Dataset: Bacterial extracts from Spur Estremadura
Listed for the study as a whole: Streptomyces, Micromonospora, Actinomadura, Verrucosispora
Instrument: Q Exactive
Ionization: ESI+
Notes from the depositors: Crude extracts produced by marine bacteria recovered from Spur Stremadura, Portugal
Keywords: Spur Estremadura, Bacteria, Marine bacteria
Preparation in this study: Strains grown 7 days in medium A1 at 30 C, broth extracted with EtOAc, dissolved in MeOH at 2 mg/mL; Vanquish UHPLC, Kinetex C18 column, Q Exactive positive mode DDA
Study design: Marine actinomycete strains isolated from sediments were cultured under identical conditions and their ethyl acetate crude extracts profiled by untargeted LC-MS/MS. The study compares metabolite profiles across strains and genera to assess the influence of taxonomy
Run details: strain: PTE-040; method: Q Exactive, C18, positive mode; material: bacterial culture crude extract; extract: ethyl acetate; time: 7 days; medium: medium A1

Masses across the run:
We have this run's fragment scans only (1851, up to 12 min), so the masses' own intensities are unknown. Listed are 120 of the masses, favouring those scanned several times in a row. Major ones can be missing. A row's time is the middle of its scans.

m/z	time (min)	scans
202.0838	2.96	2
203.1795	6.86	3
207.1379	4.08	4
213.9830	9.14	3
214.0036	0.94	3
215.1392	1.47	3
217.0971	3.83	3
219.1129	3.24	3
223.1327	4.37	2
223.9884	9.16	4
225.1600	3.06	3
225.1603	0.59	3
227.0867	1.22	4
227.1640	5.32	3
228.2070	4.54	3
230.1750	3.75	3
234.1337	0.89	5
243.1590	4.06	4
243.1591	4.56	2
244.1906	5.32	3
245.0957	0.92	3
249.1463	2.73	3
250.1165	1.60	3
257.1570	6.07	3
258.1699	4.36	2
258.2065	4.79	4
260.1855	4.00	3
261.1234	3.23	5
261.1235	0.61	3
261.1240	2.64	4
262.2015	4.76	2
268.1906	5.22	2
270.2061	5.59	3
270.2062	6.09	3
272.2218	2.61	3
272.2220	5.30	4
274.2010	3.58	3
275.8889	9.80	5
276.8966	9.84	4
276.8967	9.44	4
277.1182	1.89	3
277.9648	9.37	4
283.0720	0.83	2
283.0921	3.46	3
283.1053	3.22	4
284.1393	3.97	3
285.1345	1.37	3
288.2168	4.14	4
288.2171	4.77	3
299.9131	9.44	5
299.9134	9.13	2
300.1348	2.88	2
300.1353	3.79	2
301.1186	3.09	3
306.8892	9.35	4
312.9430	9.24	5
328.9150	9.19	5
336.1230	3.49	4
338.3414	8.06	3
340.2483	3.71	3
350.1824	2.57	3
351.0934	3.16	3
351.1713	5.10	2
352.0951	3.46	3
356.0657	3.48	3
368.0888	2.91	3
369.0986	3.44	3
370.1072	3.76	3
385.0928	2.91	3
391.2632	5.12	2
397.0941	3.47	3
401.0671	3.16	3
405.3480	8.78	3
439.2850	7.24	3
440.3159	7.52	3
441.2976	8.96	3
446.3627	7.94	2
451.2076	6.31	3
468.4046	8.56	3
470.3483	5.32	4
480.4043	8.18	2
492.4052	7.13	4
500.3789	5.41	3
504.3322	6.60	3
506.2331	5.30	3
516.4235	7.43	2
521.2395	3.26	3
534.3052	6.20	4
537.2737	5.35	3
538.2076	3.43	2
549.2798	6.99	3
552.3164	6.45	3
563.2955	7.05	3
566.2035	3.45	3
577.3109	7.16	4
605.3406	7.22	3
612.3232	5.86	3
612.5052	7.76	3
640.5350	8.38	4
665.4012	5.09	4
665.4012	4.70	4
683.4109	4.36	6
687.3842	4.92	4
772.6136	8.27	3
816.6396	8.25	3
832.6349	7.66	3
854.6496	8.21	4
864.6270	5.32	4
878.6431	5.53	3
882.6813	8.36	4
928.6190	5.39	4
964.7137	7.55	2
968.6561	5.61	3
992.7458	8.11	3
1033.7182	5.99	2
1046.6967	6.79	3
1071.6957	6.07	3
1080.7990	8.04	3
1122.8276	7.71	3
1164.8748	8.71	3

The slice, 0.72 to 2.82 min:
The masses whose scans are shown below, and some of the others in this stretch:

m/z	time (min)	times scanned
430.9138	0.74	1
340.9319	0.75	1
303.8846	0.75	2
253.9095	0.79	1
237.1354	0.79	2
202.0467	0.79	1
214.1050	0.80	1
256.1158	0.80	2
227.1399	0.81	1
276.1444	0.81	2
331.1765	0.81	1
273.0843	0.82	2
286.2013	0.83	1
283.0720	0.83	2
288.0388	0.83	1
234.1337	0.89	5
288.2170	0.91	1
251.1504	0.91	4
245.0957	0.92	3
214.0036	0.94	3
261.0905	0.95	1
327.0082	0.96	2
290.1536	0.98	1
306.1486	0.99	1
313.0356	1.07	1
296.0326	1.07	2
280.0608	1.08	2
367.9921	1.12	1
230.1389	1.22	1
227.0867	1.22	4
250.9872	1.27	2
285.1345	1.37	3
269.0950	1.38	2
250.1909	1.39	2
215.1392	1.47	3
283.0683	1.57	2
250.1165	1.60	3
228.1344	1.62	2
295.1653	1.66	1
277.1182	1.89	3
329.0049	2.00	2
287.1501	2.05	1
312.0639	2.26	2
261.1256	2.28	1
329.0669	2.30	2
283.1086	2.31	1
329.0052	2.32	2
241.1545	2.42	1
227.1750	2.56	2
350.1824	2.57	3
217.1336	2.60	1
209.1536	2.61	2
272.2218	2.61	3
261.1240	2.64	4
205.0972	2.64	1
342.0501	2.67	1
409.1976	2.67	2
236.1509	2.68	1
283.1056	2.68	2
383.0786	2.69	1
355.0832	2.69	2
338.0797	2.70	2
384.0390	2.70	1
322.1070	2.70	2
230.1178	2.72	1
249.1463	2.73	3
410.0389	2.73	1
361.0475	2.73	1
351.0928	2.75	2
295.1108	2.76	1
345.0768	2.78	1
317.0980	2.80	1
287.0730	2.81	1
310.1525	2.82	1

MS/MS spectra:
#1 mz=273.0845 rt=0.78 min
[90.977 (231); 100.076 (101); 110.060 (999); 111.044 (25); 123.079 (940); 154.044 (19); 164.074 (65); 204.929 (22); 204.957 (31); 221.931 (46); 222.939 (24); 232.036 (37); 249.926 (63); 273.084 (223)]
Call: Low-mass fragments fit 110.060 C6H8NO+, 100.076 C5H10NO+.

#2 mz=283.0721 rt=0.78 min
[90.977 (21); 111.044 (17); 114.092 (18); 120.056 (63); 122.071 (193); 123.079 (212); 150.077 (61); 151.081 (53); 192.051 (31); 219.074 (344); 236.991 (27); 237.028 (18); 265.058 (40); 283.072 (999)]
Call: Ion formula probably C10H16N2NaO4S+. This ion alone may not settle the call.

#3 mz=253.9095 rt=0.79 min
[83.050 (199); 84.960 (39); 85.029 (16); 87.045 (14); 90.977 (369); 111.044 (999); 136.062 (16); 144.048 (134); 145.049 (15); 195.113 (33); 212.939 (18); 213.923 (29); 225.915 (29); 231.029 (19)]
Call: Likely inorganic or metal-containing ion. A better scan would help confirm this. Estimated probability 0.78.

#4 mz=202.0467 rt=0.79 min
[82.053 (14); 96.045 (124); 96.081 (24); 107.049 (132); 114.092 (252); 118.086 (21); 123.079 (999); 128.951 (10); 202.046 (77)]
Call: Low-mass fragments fit 107.049 C7H7O+, 96.045 C5H6NO+.

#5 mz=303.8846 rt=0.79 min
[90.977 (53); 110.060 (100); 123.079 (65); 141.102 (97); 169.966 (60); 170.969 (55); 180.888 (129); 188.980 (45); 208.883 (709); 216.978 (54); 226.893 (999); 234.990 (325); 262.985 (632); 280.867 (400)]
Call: Likely inorganic or metal-containing ion. Estimated probability 0.80.

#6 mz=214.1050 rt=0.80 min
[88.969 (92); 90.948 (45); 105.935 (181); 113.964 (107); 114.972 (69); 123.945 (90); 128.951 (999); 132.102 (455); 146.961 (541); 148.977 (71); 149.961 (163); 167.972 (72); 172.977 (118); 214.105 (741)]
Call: Ion formula probably C8H17NNaO4+. Some main peaks are unassigned, so the spectrum may be mixed.

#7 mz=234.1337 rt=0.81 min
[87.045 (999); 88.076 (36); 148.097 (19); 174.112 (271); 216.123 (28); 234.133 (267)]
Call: Tentatively 2-[2-acetyloxyethyl(2-hydroxyethyl)amino]ethyl acetate, CC(=O)OCCN(CCO)CCOC(C)=O (C10H19NO5, [M+H]+). Estimated probability 0.64.
Structure candidates for C10H19NO5 [M+H]+, most likely first: 2-[2-acetyloxyethyl(2-hydroxyethyl)amino]ethyl acetate, CC(=O)OCCN(CCO)CCOC(C)=O, p=64%; other, p=36%
Fragment ions: m/z 87.045 C4H7O2+ (C6H13NO3 lost); m/z 174.112 C8H16NO3+ (C2H4O2 lost); m/z 234.133 C10H20NO5+ (precursor)

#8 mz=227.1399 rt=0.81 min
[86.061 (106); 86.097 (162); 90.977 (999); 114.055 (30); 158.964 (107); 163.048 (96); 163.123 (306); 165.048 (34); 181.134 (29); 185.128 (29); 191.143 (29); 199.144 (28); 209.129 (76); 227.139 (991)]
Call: Likely formula C11H18N2O3 ([M+H]+, ion C11H19N2O3+).

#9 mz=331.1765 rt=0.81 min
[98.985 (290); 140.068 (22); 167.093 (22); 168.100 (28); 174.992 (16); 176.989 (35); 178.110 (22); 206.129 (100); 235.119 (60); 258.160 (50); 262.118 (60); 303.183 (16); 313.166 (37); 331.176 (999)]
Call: Losses from the precursor: H2O to 313.166.

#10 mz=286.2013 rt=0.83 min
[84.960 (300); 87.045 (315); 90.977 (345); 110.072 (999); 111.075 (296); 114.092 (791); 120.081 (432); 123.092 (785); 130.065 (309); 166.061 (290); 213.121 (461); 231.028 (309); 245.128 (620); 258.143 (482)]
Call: Ion formula probably C15H28NO4+.

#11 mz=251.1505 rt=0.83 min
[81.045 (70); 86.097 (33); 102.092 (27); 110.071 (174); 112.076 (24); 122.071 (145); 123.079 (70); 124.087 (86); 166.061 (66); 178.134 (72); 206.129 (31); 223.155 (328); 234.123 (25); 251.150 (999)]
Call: Ion formula probably C12H19N4O2+. Estimated probability 0.51.
Structure candidates for C12H18N4O2 [M+H]+, most likely first: CC(=CCCO)N(C=O)Cc1cnc(C)nc1N, p=20%; Cyclo(histidyl-leucyl), CC(C)CC1NC(=O)C(Cc2cnc[nH]2)NC1=O, p=12%; other, p=68%
Fragment ions: m/z 81.045 C4H5N2+ (C8H14N2O2 lost); m/z 86.097 C5H12N+ (C7H7N3O2 lost); m/z 102.092 C5H12NO+ (C7H7N3O lost); m/z 110.071 C5H8N3+ (C7H11NO2 lost); m/z 122.071 C6H8N3+ (C6H11NO2 lost); m/z 123.079 C6H9N3+•; m/z 124.087 C6H10N3+ (C6H9NO2 lost); m/z 166.061 C7H8N3O2+ (C5H11N lost); m/z 178.134 C10H16N3+ (C2H3NO2 lost); m/z 206.129 C11H16N3O+ (CH3NO lost); m/z 223.155 C11H19N4O+ (CO lost); m/z 234.123 C12H16N3O2+ (NH3 lost); m/z 251.150 C12H19N4O2+ (precursor)

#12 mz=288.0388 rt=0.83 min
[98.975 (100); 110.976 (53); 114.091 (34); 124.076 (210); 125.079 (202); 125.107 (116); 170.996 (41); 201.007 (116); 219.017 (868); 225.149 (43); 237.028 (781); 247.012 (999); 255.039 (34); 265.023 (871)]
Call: Likely metal adduct ion. Estimated probability 0.61.

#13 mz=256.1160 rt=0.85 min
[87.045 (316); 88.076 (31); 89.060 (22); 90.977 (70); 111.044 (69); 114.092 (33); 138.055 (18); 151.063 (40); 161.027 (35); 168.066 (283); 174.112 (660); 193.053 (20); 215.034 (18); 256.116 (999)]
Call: Likely 2-[2-acetyloxyethyl(2-hydroxyethyl)amino]ethyl acetate, CC(=O)OCCN(CCO)CCOC(C)=O (C10H19NO5, [M+Na]+). Estimated probability 0.75.
Structure candidates for C10H19NO5 [M+Na]+, most likely first: 2-[2-acetyloxyethyl(2-hydroxyethyl)amino]ethyl acetate, CC(=O)OCCN(CCO)CCOC(C)=O, p=75%; other, p=25%
Fragment ions: m/z 87.045 C4H7O2+ (*CCOC(C)=O); m/z 88.076 C4H10NO+ (C6H9NaO4 lost); m/z 111.044 C6H7O2+; m/z 114.092 C6H12NO+ (C4H7NaO4 lost); m/z 168.066 C8H10NO3+; m/z 174.112 C8H16NO3+ (*CCN(CCO)CCOC(C)=O); m/z 256.116 C10H19NNaO5+ (precursor)

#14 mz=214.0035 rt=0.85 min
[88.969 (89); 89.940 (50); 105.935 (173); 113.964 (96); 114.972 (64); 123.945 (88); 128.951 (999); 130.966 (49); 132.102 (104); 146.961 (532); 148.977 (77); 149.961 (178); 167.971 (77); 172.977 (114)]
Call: Likely inorganic or metal-containing ion. Estimated probability 0.80.

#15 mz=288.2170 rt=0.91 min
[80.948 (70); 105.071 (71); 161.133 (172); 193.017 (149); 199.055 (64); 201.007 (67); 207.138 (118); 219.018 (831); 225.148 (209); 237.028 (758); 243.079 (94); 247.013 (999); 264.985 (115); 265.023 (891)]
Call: Likely formula C15H26O4 ([M+NH4]+, ion C15H30NO4+). Some main peaks are unassigned, so the spectrum may be mixed.

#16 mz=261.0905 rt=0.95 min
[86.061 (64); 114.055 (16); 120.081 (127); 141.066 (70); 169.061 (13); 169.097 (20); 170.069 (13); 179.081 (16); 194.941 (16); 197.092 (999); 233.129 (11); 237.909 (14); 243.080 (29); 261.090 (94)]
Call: Ion formula C10H17N2O4S+; adduct and structure open. Estimated probability 1.00.
Fragment ions: m/z 86.061 C4H8NO+ (C6H9NO3S lost); m/z 120.081 C8H10N+ (C2H7NO4S lost); m/z 141.066 C6H9N2O2+ (C4H8O2S lost); m/z 197.092 C9H13N2O3+ (CH4OS lost); m/z 261.090 C10H17N2O4S+ (precursor)

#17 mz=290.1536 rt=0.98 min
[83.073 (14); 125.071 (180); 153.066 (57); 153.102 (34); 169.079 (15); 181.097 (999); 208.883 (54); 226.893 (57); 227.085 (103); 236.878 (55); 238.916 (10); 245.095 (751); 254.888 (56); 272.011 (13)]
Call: Ion formula probably C12H24N3O3S+. Estimated probability 0.62.
Fragment ions: m/z 125.071 C6H9N2O+ (C6H15NO2S lost); m/z 153.066 C7H9N2O2+; m/z 181.097 C9H13N2O2+; m/z 227.085 C10H15N2O2S+; m/z 245.095 C10H17N2O3S+ (C2H7N lost)

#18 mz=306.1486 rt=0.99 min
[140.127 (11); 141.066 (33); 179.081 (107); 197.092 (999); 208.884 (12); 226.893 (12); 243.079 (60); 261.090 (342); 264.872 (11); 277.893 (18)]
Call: Losses from the precursor: C2H7N to 261.090. Candidate ion formulas, none certain: C12H24N3O4S+ 0.59. If right, neutral C12H23N3O4S, [M+H]+. Under C12H24N3O4S+: fragments: 261.090 C10H17N2O4S+, 243.079 C10H15N2O3S+, 197.092 C9H13N2O3+, 179.081 C9H11N2O2+.

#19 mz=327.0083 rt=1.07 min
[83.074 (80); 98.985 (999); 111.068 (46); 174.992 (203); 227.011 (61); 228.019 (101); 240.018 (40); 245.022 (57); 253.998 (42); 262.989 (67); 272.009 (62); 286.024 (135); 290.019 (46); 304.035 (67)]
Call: Ion formula probably C9H19Cl3O4P+.

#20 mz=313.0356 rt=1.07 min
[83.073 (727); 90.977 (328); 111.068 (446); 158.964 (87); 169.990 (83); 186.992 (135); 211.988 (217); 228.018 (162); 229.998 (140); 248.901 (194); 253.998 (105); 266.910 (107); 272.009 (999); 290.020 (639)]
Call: Likely iron adduct ion: FeC7H18N4O4Cl+. Estimated probability 0.75.

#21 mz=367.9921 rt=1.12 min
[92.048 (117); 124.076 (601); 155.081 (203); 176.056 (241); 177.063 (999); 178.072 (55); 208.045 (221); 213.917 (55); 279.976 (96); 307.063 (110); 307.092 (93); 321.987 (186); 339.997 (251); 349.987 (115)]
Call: Losses from the precursor: CO to 339.997, CH2O2 to 321.987. Low-mass fragments fit 124.076 C7H10NO+.

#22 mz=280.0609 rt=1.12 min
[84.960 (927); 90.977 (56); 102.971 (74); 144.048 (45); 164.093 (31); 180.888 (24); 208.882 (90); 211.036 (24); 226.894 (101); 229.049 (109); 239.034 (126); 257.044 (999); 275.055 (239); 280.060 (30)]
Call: Likely calcium adduct ion: CaC10H14N3O4+. Estimated probability 0.51.

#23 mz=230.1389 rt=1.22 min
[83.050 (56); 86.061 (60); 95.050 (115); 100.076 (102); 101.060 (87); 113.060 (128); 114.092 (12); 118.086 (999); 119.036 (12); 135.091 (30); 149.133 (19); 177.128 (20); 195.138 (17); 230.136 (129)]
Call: Ion formula C11H20NO4+; adduct and structure open. Estimated probability 1.00.
Fragment ions: m/z 83.050 C5H7O+ (C6H13NO3 lost); m/z 86.061 C4H8NO+ (C7H12O3 lost); m/z 95.050 C6H7O+ (C5H13NO3 lost); m/z 100.076 C5H10NO+ (C6H10O3 lost); m/z 101.060 C5H9O2+ (C6H11NO2 lost); m/z 113.060 C6H9O2+ (C5H11NO2 lost); m/z 118.086 C5H12NO2+ (C6H8O2 lost); m/z 230.136 C11H20NO4+ (precursor)

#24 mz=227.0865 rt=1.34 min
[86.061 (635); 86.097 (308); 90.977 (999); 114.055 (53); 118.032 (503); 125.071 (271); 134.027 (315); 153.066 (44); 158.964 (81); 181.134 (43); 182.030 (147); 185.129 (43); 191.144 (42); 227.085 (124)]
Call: Low-mass fragments fit 125.071 C6H9N2O+, 114.055 C5H8NO2+, 86.097 C5H12N+, 86.061 C4H8NO+.

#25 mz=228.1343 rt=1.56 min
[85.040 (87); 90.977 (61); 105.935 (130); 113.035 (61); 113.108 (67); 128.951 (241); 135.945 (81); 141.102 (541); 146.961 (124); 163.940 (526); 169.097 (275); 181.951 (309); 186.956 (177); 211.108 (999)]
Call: Likely formula C10H17N3O3 ([M+H]+, ion C10H18N3O3+). Estimated probability 0.95.
Structure candidates for C10H17N3O3 [M+H]+, most likely first: CC(C)CC1NC(=O)C(CC(N)=O)NC1=O, p=22%; Cordycedipeptide A, CCC(C)C1NC(=O)C(CC(N)=O)NC1=O, p=9%; other, p=69%
Fragment ions: m/z 85.040 C3H5N2O+ (C7H13NO2 lost); m/z 113.035 C4H5N2O2+ (C6H13NO lost); m/z 113.108 C6H13N2+ (C4H5NO3 lost); m/z 141.102 C7H13N2O+ (C3H5NO2 lost); m/z 169.097 C8H13N2O2+ (C2H5NO lost); m/z 211.108 C10H15N2O3+ (NH3 lost)

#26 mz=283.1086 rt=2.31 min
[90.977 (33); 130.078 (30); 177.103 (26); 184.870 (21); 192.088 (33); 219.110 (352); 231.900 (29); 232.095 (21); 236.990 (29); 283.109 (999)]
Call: Likely formula C11H20N2O3S ([M+Na]+, ion C11H20N2NaO3S+). Estimated probability 0.95.
Fragment ions: m/z 177.103 C10H13N2O+; m/z 219.110 C10H16N2NaO2+ (CH4OS lost); m/z 283.109 C11H20N2NaO3S+ (precursor)

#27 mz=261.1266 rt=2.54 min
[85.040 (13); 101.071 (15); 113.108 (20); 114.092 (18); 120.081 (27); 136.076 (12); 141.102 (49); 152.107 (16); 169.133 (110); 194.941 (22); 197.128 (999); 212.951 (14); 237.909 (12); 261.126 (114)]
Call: Likely formula C11H20N2O3S ([M+H]+, ion C11H21N2O3S+). Estimated probability 0.96.
Fragment ions: m/z 141.102 C7H13N2O+ (C4H8O2S lost); m/z 169.133 C9H17N2O+ (C2H4O2S lost); m/z 197.128 C10H17N2O2+ (CH4OS lost); m/z 261.126 C11H21N2O3S+ (precursor)

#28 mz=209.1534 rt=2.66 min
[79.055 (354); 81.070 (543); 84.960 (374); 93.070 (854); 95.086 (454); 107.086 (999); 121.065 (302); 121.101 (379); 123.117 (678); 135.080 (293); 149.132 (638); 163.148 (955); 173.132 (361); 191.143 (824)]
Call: Ion formula C13H21O2+; adduct and structure open. Estimated probability 1.00.
Fragment ions: m/z 79.055 C6H7+ (C7H14O2 lost); m/z 81.070 C6H9+ (C7H12O2 lost); m/z 93.070 C7H9+ (C6H12O2 lost); m/z 95.086 C7H11+ (C6H10O2 lost); m/z 107.086 C8H11+ (C5H10O2 lost); m/z 121.065 C8H9O+ (C5H12O lost); m/z 121.101 C9H13+ (C4H8O2 lost); m/z 123.117 C9H15+ (C4H6O2 lost); m/z 135.080 C9H11O+ (C4H10O lost); m/z 149.132 C11H17+ (C2H4O2 lost); m/z 163.148 C12H19+ (CH2O2 lost); m/z 173.132 C13H17+ (2 H2O lost); m/z 191.143 C13H19O+ (H2O lost)

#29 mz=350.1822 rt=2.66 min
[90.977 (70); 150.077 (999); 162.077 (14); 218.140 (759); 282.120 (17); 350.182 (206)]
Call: Likely formula C16H23N5O4 ([M+H]+, ion C16H24N5O4+). Estimated probability 0.98.
Structure candidates for C16H23N5O4 [M+H]+, most likely first: CC(C)=CCN(C)c1ncnc2c1ncn2C1OC(CO)C(O)C1O (in silico), p=19%; other, p=81%
Fragment ions: m/z 150.077 C6H8N5+; m/z 218.140 C11H16N5+ (C5H8O4 lost); m/z 350.182 C16H24N5O4+ (precursor)

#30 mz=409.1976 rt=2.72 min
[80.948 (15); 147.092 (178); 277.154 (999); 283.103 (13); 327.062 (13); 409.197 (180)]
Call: Losses from the precursor: C5H8O4 to 277.154. Low-mass fragments fit 147.092 C9H11N2+. Candidate ion formulas, none certain: C20H29N2O7+ 0.13.

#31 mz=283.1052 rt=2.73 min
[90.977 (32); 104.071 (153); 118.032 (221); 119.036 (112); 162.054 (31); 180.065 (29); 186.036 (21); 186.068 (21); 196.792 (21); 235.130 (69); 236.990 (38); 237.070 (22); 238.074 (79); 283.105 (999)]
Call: Appears at about the same time as scan 27, and the two masses fit one molecule, C11H20N2O3S, as [M+H]+ there and [M+Na]+ here. From this scan alone: Ion formula probably C14H16N2NaO3+. A better scan would help confirm this.

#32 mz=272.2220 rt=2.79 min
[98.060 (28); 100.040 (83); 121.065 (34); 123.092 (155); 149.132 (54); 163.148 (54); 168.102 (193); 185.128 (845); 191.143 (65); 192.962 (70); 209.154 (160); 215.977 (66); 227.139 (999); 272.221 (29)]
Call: Ion formula probably C15H30NO3+. Some main peaks are unassigned, so the spectrum may be mixed.

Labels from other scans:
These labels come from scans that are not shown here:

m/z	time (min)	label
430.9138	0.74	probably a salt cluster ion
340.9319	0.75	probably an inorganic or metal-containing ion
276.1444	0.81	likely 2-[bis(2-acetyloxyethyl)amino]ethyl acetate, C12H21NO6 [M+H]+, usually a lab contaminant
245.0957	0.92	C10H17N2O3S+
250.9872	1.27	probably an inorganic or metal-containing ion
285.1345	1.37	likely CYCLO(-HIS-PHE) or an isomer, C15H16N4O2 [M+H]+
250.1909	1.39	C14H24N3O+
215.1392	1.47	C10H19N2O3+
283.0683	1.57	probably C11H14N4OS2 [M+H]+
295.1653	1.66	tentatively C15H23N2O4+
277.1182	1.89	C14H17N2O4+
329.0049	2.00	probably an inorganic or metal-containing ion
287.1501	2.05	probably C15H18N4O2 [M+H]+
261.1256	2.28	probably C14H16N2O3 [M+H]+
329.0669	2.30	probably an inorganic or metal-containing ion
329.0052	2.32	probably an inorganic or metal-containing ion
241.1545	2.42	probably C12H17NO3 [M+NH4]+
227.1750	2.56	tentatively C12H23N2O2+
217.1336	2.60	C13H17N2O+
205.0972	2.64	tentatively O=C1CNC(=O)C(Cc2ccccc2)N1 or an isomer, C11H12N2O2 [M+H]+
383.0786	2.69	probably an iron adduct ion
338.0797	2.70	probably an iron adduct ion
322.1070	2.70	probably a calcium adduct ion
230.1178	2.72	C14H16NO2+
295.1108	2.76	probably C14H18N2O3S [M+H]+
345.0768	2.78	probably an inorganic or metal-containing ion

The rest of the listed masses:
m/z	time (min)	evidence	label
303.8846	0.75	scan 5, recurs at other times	probably an inorganic or metal-containing ion (perhaps background, or a peak's tail)
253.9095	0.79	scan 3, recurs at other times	probably an inorganic or metal-containing ion (perhaps background, or a peak's tail)
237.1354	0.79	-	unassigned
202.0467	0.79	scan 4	unassigned
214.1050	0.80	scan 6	tentatively C8H17NNaO4+ (the spectrum may be mixed)
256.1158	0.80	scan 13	likely 2-[2-acetyloxyethyl(2-hydroxyethyl)amino]ethyl acetate, C10H19NO5 [M+Na]+
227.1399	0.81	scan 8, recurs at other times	probably C11H18N2O3 [M+H]+ (perhaps background, or a peak's tail)
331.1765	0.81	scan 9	unassigned
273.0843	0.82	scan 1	unassigned
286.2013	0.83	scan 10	tentatively C15H28NO4+
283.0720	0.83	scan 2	tentatively C10H16N2NaO4S+
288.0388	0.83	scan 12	probably a metal adduct ion
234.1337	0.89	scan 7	tentatively 2-[2-acetyloxyethyl(2-hydroxyethyl)amino]ethyl acetate, C10H19NO5 [M+H]+
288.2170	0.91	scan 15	probably C15H26O4 [M+NH4]+ (the spectrum may be mixed)
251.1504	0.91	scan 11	tentatively C12H19N4O2+
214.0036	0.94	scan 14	probably an inorganic or metal-containing ion
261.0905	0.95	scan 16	C10H17N2O4S+
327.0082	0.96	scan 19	tentatively C9H19Cl3O4P+
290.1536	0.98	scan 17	tentatively C12H24N3O3S+
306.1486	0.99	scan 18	unassigned
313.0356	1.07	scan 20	probably an iron adduct ion
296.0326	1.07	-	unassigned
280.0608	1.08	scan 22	probably a calcium adduct ion
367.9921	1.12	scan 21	unassigned
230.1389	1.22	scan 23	C11H20NO4+
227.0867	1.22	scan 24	unassigned
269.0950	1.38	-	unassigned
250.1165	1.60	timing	probably [M+Na]+ of the molecule that gives 228.1344 (C10H17N3O3)
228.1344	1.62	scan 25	probably C10H17N3O3 [M+H]+
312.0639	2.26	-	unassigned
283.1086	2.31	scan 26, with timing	probably C11H20N2O3S [M+Na]+, though it may just be [M+Na]+ of the molecule that gives 261.1256 (C14H16N2O3)
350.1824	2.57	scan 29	probably C16H23N5O4 [M+H]+
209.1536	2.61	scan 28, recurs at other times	C13H21O2+ (perhaps background, or a peak's tail)
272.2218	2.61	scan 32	tentatively C15H30NO3+ (the spectrum may be mixed)
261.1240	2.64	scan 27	probably C11H20N2O3S [M+H]+
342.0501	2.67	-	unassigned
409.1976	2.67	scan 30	unassigned
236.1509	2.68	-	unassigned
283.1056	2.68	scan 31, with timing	tentatively C14H16N2NaO3+, though it may just be [M+Na]+ of the molecule that gives 261.1240 (C11H20N2O3S)
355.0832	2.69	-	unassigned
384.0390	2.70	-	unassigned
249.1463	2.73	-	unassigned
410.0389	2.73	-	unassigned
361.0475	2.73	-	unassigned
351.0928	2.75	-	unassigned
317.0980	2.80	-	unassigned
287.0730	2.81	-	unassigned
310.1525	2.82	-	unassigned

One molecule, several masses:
- At 1.62 min, 2 masses probably come from one molecule, C10H17N3O3: 228.1344 [M+H]+ and 250.1165 [M+Na]+.